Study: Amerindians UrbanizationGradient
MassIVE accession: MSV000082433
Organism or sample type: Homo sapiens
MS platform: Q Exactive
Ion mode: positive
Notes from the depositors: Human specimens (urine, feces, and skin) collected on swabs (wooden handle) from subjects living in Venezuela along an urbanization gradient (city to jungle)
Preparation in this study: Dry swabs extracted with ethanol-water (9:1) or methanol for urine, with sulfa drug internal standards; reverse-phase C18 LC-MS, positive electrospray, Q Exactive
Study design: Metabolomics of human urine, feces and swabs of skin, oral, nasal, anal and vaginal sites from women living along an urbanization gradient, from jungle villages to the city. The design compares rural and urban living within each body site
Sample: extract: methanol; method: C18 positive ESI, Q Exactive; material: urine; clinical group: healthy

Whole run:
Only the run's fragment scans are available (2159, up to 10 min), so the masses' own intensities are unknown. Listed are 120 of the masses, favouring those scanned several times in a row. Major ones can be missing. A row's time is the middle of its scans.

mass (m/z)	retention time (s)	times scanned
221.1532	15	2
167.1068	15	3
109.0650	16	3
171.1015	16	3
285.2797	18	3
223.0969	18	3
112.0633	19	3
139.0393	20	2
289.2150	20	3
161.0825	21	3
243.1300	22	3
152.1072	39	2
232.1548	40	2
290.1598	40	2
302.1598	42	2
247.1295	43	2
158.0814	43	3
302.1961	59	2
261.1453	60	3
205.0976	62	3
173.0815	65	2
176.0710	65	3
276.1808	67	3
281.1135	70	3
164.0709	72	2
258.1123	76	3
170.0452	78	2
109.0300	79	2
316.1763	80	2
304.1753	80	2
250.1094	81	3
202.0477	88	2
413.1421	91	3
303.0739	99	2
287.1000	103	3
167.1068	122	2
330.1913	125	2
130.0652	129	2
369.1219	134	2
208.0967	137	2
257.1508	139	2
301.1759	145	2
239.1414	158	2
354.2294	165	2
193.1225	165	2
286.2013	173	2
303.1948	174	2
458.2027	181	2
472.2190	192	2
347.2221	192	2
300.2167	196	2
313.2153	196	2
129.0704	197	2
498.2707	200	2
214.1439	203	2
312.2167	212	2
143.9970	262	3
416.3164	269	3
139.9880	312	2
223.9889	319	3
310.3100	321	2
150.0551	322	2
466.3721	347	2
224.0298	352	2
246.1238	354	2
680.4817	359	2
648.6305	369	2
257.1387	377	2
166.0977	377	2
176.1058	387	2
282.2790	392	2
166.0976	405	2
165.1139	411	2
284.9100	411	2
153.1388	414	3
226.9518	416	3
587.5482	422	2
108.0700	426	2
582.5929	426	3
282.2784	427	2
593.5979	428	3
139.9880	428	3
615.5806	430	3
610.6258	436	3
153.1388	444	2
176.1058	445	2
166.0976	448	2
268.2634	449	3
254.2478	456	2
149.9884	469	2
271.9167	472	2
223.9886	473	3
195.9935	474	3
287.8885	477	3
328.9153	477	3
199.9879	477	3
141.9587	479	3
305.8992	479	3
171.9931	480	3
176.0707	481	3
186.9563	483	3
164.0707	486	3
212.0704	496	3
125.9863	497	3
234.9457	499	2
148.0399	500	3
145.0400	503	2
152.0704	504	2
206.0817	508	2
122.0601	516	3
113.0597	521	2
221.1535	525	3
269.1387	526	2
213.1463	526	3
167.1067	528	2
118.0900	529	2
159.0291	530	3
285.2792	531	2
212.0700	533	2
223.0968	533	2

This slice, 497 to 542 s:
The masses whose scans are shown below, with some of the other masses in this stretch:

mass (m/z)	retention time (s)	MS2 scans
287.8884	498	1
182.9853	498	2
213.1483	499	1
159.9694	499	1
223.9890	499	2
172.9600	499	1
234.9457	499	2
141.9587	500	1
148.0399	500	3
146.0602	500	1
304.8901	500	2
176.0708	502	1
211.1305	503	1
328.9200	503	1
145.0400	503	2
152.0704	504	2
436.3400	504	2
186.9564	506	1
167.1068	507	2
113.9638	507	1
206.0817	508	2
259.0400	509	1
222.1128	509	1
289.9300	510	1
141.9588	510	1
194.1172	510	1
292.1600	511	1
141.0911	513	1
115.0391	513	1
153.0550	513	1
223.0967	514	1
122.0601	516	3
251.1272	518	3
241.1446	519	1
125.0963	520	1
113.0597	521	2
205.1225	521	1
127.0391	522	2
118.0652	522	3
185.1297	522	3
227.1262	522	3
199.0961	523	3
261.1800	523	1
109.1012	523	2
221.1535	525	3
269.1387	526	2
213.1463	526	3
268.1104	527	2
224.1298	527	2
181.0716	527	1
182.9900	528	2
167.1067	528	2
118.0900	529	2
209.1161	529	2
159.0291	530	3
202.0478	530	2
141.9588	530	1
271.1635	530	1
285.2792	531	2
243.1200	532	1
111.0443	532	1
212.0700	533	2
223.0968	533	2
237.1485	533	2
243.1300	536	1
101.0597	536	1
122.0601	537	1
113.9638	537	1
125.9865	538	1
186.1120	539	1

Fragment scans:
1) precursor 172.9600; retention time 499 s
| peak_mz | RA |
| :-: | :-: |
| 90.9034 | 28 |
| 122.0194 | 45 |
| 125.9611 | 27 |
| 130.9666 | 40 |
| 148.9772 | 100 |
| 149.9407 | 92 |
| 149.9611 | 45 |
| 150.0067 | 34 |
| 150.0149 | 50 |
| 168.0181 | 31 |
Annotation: Likely inorganic or metal-containing ion. (p = 0.80)

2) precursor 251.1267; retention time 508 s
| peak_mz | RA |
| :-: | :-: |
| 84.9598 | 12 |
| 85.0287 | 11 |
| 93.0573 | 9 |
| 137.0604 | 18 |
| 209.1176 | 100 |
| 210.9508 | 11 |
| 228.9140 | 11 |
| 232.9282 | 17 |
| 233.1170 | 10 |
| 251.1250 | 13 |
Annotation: Best ion formula, uncertain: C14H19O4+. This scan alone may not settle the call. (p = 0.81).
Peak assignments: 85.0287 = C4H5O2+ (loss of C10H14O2); 137.0604 = C8H9O2+ (loss of C6H10O2); 209.1176 = C12H17O3+ (loss of C2H2O); 233.1170 = C14H17O3+ (loss of H2O)

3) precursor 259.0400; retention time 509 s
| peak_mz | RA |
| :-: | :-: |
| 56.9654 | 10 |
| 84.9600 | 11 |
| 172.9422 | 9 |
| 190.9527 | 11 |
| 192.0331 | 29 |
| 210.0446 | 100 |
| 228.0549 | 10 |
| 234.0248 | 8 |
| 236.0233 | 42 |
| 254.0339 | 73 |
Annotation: Likely metal adduct ion. (p = 0.66)

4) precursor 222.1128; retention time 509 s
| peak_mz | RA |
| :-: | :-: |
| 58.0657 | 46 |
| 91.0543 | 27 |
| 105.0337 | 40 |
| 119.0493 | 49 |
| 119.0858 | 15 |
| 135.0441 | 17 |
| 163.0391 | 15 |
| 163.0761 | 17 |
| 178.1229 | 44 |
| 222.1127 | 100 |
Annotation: C12H16NO3+; most likely C12H16NO3 as [M]+. No structure assigned. (p = 0.76).
Peak assignments: 58.0657 = C3H8N+ (loss of C9H8O3); 91.0543 = C7H7+ (loss of C5H9NO3); 105.0337 = C7H5O+ (loss of C5H11NO2); 119.0493 = C8H7O+ (loss of C4H9NO2); 119.0858 = C9H11+ (loss of C3H5NO3); 135.0441 = C8H7O2+ (loss of C4H9NO); 163.0391 = C9H7O3+ (loss of C3H9N); 163.0761 = C10H11O2+ (loss of C2H5NO); 178.1229 = C11H16NO+ (loss of CO2); 222.1127 = precursor
Structure candidates for C12H16NO3 [M]+, most likely first: C[N+](C)(C)C(C(=O)O)C(=O)c1ccccc1 (in silico) (0.17); not listed (0.83)

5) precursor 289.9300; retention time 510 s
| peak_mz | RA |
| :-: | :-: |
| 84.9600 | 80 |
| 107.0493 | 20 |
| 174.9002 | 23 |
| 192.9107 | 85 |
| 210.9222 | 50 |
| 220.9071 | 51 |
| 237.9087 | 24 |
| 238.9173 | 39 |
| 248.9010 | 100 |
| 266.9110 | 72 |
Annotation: Likely inorganic or metal-containing ion. (p = 0.80)

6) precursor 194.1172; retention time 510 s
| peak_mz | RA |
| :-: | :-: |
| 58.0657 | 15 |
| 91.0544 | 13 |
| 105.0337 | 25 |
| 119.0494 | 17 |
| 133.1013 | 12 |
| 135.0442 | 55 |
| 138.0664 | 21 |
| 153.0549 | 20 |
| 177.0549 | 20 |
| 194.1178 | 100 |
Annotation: Best ion formula, uncertain: C11H16NO2+. (p = 0.57).
Peak assignments: 58.0657 = C3H8N+ (loss of C8H8O2); 91.0544 = C7H7+ (loss of C4H9NO2); 105.0337 = C7H5O+ (loss of C4H11NO); 119.0494 = C8H7O+ (loss of C3H9NO); 133.1013 = C10H13+ (loss of CH3NO2); 135.0442 = C8H7O2+ (loss of C3H9N); 194.1178 = precursor

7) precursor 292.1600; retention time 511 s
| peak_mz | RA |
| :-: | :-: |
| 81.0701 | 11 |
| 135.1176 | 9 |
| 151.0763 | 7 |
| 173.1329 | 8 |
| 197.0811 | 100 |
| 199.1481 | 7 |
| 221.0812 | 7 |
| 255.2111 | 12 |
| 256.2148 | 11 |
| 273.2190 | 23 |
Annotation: Low-mass fragments fit 135.1176 C10H15+, 81.0701 C6H9+.

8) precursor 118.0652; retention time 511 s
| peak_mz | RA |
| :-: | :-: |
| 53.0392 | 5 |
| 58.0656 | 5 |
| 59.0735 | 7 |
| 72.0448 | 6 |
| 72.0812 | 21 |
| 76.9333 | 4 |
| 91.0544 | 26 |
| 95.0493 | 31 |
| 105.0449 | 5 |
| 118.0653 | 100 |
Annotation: The ion is C8H8N+.

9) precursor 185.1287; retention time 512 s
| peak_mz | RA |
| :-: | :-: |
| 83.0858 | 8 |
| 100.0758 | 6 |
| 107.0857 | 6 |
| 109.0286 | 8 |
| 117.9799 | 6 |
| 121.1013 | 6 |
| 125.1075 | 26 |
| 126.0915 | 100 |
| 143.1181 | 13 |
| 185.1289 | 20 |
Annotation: C9H17N2O2+; most likely C9H16N2O2 as [M+H]+. No structure assigned. (p = 0.81).
Peak assignments: 83.0858 = C6H11+ (loss of C3H6N2O2); 100.0758 = C5H10NO+ (loss of C4H7NO); 107.0857 = C8H11+ (loss of CH6N2O2); 125.1075 = C7H13N2+ (loss of C2H4O2); 126.0915 = C7H12NO+ (loss of C2H5NO); 143.1181 = C7H15N2O+ (loss of C2H2O); 185.1289 = precursor
Structure candidates for C9H16N2O2 [M+H]+, most likely first: N-[3-(2-oxopyrrolidin-1-yl)propyl]acetamide, CC(=O)NCCCN1CCCC1=O (0.24); not listed (0.76)

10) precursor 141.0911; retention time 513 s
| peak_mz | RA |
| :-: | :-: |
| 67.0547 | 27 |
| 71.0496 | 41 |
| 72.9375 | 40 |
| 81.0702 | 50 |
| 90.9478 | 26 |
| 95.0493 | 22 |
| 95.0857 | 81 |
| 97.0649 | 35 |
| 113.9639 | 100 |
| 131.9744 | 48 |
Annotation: The ion is C8H13O2+. (p = 0.99).
Peak assignments: 67.0547 = C5H7+ (loss of C3H6O2); 71.0496 = C4H7O+ (loss of C4H6O); 81.0702 = C6H9+ (loss of C2H4O2); 95.0493 = C6H7O+ (loss of C2H6O); 95.0857 = C7H11+ (loss of CH2O2); 97.0649 = C6H9O+ (loss of C2H4O)

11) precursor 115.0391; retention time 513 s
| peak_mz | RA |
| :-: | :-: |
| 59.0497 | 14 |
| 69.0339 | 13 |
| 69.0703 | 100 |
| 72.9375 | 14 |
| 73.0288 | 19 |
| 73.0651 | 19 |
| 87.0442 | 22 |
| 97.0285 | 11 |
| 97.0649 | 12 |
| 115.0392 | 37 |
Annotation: Precursor loses H2O to 97.0285, CO to 87.0442, C2H2O to 73.0288, CH2O2 to 69.0339. Low-mass fragments fit 87.0442 C4H7O2+, 73.0288 C3H5O2+, 69.0339 C4H5O+, 59.0497 C3H7O+.

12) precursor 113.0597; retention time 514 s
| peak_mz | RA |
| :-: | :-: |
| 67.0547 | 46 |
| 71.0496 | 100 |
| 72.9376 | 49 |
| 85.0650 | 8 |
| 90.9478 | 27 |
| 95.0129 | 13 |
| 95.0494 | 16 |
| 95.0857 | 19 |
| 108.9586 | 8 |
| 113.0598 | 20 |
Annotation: C6H9O2+; most likely C6H8O2 as [M+H]+. No structure assigned. (p = 0.86).
Peak assignments: 67.0547 = C5H7+ (loss of CH2O2); 71.0496 = C4H7O+ (loss of C2H2O); 85.0650 = C5H9O+ (loss of CO); 95.0494 = C6H7O+ (loss of H2O); 113.0598 = precursor

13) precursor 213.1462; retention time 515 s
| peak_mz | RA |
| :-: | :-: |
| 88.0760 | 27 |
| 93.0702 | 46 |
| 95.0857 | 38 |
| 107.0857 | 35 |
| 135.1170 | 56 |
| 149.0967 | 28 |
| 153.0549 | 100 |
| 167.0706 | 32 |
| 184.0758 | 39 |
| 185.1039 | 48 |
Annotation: No annotation.

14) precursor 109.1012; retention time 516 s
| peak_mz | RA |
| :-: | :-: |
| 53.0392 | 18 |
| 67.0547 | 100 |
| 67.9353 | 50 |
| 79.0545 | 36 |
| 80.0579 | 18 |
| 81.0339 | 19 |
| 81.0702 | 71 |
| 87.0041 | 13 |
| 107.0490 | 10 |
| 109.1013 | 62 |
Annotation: The ion is C8H13+. This scan alone may not settle the call. (p = 0.96).
Peak assignments: 53.0392 = C4H5+ (loss of C4H8); 67.0547 = C5H7+ (loss of C3H6); 79.0545 = C6H7+ (loss of C2H6); 81.0702 = C6H9+ (loss of C2H4); 109.1013 = precursor
Structure candidates for C8H12 [M+H]+, most likely first: 4-Vinylcyclohexene, C=CC1CC=CCC1 (0.05); 1,3-Octadiene, C1=CCCCCC=C1 (0.04); not listed (0.91)

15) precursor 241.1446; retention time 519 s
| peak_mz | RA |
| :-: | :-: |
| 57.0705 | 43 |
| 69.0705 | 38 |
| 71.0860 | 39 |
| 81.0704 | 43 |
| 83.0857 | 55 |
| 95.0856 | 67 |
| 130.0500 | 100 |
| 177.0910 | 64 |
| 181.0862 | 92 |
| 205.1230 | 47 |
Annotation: C13H21O4+; most likely C13H20O4 as [M+H]+. No structure assigned. (p = 0.77).
Peak assignments: 57.0705 = C4H9+ (loss of C9H12O4); 69.0705 = C5H9+ (loss of C8H12O4); 71.0860 = C5H11+ (loss of C8H10O4); 81.0704 = C6H9+ (loss of C7H12O4); 83.0857 = C6H11+ (loss of C7H10O4); 95.0856 = C7H11+ (loss of C6H10O4); 177.0910 = C11H13O2+; 181.0862 = C10H13O3+ (loss of C3H8O); 205.1230 = C13H17O2+ (loss of 2 H2O)

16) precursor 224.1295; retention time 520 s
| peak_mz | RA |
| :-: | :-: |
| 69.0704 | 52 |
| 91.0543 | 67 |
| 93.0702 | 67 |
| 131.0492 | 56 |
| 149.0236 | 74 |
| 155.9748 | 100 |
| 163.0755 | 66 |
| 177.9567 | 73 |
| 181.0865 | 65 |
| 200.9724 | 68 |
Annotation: Best ion formula, uncertain: C12H18NO3+. This spectrum alone may not be enough to confirm it. (p = 0.62).
Peak assignments: 69.0704 = C5H9+ (loss of C7H9NO3); 91.0543 = C7H7+ (loss of C5H11NO3); 93.0702 = C7H9+ (loss of C5H9NO3); 131.0492 = C9H7O+; 163.0755 = C10H11O2+ (loss of C2H7NO); 181.0865 = C10H13O3+ (loss of C2H5N)

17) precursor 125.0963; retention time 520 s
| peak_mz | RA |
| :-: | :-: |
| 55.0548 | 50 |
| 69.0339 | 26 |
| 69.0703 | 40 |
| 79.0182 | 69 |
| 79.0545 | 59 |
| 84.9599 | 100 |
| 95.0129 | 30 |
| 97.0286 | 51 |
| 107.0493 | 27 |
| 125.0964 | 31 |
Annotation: The ion is C8H13O+.

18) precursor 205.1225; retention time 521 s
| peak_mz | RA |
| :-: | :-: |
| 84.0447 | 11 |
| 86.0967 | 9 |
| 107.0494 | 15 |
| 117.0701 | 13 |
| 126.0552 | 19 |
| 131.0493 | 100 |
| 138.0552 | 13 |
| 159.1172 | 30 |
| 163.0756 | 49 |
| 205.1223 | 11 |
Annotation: The ion is C13H17O2+. (p = 0.99).
Peak assignments: 107.0494 = C7H7O+ (loss of C6H10O); 117.0701 = C9H9+ (loss of C4H8O2); 131.0493 = C9H7O+ (loss of C4H10O); 159.1172 = C12H15+ (loss of CH2O2); 163.0756 = C10H11O2+ (loss of C3H6); 205.1223 = precursor
Structure candidates, most likely first: 2-Hydroxyibuprofen, CC(C(=O)O)c1ccc(CC(C)(C)O)cc1 as [M+H-H2O]+ (0.28); 3-Isovalidene-3alpha,4-dihydrophthalide, CC(C)CC=C1OC(=O)C2=CC=CCC12 as [M+H]+ (0.05); not listed (0.67)

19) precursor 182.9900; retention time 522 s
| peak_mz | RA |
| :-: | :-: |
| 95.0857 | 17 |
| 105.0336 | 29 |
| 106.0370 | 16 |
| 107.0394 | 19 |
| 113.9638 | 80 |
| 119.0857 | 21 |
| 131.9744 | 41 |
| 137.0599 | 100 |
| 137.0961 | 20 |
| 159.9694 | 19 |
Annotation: Likely inorganic or metal-containing ion. This scan alone may not settle the call. (p = 0.78)

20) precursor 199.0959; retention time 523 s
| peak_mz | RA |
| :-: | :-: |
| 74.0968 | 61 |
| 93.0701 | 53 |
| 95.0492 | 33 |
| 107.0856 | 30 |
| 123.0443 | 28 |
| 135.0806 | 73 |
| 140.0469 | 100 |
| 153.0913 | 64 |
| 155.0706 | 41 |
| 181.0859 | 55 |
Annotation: C10H15O4+; most likely C10H14O4 as [M+H]+. No structure assigned. (p = 0.80).
Peak assignments: 93.0701 = C7H9+ (loss of C3H6O4); 95.0492 = C6H7O+ (loss of C4H8O3); 107.0856 = C8H11+ (loss of C2H4O4); 123.0443 = C7H7O2+ (loss of C3H8O2); 135.0806 = C9H11O+ (loss of CH2O2 + H2O); 140.0469 = C7H8O3+•; 153.0913 = C9H13O2+ (loss of CH2O2); 155.0706 = C8H11O3+ (loss of C2H4O); 181.0859 = C10H13O3+ (loss of H2O)

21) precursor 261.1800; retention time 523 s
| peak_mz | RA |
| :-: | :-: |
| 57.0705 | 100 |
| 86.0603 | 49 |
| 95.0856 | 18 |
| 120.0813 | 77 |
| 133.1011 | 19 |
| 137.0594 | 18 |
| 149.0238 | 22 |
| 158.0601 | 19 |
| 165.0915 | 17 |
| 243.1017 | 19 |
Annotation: Low-mass fragments fit 95.0856 C7H11+, 86.0603 C4H8NO+, 57.0705 C4H9+. Ranked ion formulas (unconfirmed): C12H25N2O4+ 0.11.

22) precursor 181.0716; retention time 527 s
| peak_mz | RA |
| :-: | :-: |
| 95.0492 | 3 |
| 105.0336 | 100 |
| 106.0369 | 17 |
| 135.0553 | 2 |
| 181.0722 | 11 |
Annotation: Best ion formula, uncertain: C7H9N4O2+. This scan alone may not settle the call.

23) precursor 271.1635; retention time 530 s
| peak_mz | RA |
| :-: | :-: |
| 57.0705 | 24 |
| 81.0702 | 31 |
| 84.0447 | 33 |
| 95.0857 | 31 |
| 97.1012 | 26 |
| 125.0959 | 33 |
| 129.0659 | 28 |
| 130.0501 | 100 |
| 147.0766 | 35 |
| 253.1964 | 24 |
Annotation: Low-mass fragments fit 147.0766 C5H11N2O3+, 130.0501 C5H8NO3+, 129.0659 C5H9N2O2+, 97.1012 C7H13+, 95.0857 C7H11+, 84.0447 C4H6NO+, 81.0702 C6H9+, 57.0705 C4H9+.

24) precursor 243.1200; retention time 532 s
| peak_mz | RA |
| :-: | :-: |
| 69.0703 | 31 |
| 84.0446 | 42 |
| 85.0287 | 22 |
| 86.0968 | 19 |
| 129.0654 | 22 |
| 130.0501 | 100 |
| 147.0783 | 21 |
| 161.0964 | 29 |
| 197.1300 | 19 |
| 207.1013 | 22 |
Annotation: Low-mass fragments fit 86.0968 C5H12N+, 84.0446 C4H6NO+, 69.0703 C5H9+.

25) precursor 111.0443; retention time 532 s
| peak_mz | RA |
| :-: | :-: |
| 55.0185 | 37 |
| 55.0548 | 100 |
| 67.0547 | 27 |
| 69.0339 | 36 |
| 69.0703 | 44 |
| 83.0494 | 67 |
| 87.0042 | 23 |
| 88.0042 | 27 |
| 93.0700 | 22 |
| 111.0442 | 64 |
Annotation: C6H7O2+; most likely C6H6O2 as [M+H]+. No structure assigned. (p = 0.76).
Peak assignments: 55.0185 = C3H3O+ (loss of C3H4O); 55.0548 = C4H7+ (loss of C2O2); 67.0547 = C5H7+ (loss of CO2); 69.0339 = C4H5O+ (loss of C2H2O); 83.0494 = C5H7O+ (loss of CO); 111.0442 = precursor
Structure candidates for C6H6O2 [M+H]+, most likely first: Hydroquinone, Oc1ccc(O)cc1 (0.09); Catechol, Oc1ccccc1O (0.05); Resorcinol, Oc1cccc(O)c1 (0.04); not listed (0.82)

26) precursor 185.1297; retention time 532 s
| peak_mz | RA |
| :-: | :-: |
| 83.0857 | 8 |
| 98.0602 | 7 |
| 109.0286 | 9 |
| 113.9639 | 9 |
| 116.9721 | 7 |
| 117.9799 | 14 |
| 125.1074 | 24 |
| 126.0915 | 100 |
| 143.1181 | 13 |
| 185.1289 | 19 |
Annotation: C9H17N2O2+; most likely C9H16N2O2 as [M+H]+. No structure assigned. (p = 0.80).
Peak assignments: 83.0857 = C6H11+ (loss of C3H6N2O2); 98.0602 = C5H8NO+ (loss of C4H9NO); 125.1074 = C7H13N2+ (loss of C2H4O2); 126.0915 = C7H12NO+ (loss of C2H5NO); 143.1181 = C7H15N2O+ (loss of C2H2O); 185.1289 = precursor
Structure candidates for C9H16N2O2 [M+H]+, most likely first: N-[3-(2-oxopyrrolidin-1-yl)propyl]acetamide, CC(=O)NCCCN1CCCC1=O (0.24); not listed (0.76)

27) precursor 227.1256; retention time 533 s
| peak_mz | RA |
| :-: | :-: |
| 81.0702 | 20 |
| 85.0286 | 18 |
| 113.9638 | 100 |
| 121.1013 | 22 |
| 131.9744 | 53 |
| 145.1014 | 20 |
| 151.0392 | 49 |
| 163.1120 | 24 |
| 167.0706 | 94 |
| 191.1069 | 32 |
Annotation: Not annotated.

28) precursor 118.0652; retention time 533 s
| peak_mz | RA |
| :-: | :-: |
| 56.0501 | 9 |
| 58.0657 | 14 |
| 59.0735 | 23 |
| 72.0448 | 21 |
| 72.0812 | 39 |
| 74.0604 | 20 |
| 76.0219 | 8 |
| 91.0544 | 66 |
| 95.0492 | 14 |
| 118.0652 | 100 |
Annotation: The ion is C8H8N+.

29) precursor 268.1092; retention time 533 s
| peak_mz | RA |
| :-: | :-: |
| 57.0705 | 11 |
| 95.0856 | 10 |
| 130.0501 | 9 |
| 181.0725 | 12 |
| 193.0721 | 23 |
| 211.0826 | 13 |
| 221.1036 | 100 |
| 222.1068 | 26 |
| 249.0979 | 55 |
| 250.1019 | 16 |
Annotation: Low-mass fragments fit 95.0856 C7H11+, 57.0705 C4H9+.

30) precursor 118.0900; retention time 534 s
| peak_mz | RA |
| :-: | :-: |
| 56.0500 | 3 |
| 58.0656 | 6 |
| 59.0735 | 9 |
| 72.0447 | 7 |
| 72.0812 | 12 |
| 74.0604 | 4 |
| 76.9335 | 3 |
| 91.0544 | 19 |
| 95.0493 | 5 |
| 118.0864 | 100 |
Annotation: Unassigned.

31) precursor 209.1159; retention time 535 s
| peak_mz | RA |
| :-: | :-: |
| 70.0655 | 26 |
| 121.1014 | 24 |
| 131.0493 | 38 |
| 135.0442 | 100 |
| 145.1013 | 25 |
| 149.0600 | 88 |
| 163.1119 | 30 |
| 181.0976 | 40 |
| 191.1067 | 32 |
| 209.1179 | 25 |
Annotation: Precursor loses H2O to 191.1067. Low-mass fragments fit 145.1013 C11H13+, 121.1014 C9H13+, 70.0655 C4H8N+.

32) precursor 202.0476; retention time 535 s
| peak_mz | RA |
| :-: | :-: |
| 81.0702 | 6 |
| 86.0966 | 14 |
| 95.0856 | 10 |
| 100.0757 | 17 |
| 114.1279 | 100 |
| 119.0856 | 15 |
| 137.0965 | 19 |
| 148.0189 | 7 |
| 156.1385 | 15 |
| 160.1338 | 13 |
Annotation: Unassigned.

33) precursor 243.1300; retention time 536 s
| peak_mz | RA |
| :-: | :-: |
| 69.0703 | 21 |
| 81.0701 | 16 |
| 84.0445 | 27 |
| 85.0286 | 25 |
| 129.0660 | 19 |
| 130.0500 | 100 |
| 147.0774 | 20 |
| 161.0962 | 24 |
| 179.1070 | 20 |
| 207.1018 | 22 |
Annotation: Low-mass fragments fit 69.0703 C5H9+.

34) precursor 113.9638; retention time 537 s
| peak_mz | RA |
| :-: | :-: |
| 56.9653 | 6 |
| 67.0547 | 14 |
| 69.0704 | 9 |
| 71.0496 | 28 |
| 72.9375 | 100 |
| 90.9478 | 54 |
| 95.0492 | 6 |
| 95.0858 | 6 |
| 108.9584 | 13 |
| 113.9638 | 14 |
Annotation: Probably not a sample metabolite as such: iron adduct ion, FeC2H4NO+. (p = 0.97)

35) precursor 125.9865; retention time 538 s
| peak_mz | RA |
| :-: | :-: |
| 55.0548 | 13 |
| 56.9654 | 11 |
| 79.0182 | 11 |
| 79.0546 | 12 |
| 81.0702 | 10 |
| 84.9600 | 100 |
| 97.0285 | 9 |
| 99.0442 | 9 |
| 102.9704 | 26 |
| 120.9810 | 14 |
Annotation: Likely inorganic or metal-containing ion. This scan alone may not settle the call. (p = 0.78)

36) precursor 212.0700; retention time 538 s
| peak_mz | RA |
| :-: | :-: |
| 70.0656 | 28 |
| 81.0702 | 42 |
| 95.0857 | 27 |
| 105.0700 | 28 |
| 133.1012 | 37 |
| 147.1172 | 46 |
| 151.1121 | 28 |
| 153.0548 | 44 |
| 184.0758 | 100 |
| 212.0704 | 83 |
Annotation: Precursor loses CO to 184.0758. Low-mass fragments fit 133.1012 C10H13+, 105.0700 C8H9+, 81.0702 C6H9+, 70.0656 C4H8N+.

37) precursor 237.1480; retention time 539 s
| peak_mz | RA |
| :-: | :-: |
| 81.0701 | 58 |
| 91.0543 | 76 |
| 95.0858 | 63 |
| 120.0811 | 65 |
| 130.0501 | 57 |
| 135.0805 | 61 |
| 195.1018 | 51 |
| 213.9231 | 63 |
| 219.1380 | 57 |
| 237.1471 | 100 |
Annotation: Precursor loses H2O to 219.1380, C3H6 to 195.1018. Low-mass fragments fit 95.0858 C7H11+, 91.0543 C7H7+, 81.0701 C6H9+.

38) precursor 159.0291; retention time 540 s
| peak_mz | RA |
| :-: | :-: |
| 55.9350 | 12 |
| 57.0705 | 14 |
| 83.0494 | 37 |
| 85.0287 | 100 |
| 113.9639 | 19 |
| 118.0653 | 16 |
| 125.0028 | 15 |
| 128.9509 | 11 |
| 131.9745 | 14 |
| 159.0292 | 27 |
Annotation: Best ion formula, uncertain: C6H7O5+. This spectrum alone may not be enough to confirm it. (p = 0.83).
Peak assignments: 85.0287 = C4H5O2+ (loss of C2H2O3); 159.0292 = precursor

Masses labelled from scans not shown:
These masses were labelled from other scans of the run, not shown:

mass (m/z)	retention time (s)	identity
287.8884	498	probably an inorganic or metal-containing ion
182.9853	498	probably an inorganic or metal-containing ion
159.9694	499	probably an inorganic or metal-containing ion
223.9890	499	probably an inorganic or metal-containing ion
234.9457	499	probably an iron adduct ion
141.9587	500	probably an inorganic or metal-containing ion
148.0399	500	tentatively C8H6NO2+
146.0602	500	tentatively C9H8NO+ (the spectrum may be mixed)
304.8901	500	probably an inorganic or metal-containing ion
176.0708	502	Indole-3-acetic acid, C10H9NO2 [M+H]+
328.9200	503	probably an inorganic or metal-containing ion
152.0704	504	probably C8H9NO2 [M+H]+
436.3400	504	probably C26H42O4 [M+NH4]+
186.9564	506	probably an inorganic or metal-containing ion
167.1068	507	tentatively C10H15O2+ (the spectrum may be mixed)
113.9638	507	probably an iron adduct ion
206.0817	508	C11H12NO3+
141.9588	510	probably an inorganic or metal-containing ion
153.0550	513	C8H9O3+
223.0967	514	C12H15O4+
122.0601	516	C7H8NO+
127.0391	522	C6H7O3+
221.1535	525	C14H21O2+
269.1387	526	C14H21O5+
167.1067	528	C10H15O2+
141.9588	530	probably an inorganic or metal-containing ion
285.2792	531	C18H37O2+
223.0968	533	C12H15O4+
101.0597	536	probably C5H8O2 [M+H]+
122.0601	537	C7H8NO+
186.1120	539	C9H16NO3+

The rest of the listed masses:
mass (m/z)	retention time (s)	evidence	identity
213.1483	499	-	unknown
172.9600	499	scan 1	probably an inorganic or metal-containing ion
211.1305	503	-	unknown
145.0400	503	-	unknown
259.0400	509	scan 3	probably a metal adduct ion
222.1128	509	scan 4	probably C12H16NO3 [M]+
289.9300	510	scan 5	probably an inorganic or metal-containing ion
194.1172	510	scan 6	tentatively C11H16NO2+
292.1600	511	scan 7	unknown
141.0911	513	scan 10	C8H13O2+
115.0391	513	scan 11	unknown
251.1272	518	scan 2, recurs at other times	tentatively C14H19O4+ (perhaps background, or a peak's tail)
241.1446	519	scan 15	probably C13H20O4 [M+H]+
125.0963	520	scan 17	probably C8H13O+
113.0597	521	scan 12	probably C6H8O2 [M+H]+
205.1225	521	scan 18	C13H17O2+
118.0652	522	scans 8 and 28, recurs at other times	probably C8H8N+ (perhaps background, or a peak's tail)
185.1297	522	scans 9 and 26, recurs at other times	probably C9H16N2O2 [M+H]+ (perhaps background, or a peak's tail)
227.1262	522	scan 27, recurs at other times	unknown (perhaps background, or a peak's tail)
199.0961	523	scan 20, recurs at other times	probably C10H14O4 [M+H]+ (perhaps background, or a peak's tail)
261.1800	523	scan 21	unknown
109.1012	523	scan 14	probably C8H13+
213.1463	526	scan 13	unknown
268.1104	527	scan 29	unknown
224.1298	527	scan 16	tentatively C12H18NO3+
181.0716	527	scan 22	tentatively C7H9N4O2+
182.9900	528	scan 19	probably an inorganic or metal-containing ion
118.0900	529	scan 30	unknown
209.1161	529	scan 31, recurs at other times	unknown (perhaps background, or a peak's tail)
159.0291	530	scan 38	tentatively C6H7O5+
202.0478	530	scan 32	unknown
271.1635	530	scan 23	unknown
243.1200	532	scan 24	unknown
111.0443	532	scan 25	probably C6H6O2 [M+H]+
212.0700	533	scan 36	unknown
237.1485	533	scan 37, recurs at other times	unknown (perhaps background, or a peak's tail)
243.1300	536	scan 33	unknown
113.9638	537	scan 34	probably an iron adduct ion
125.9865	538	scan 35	probably an inorganic or metal-containing ion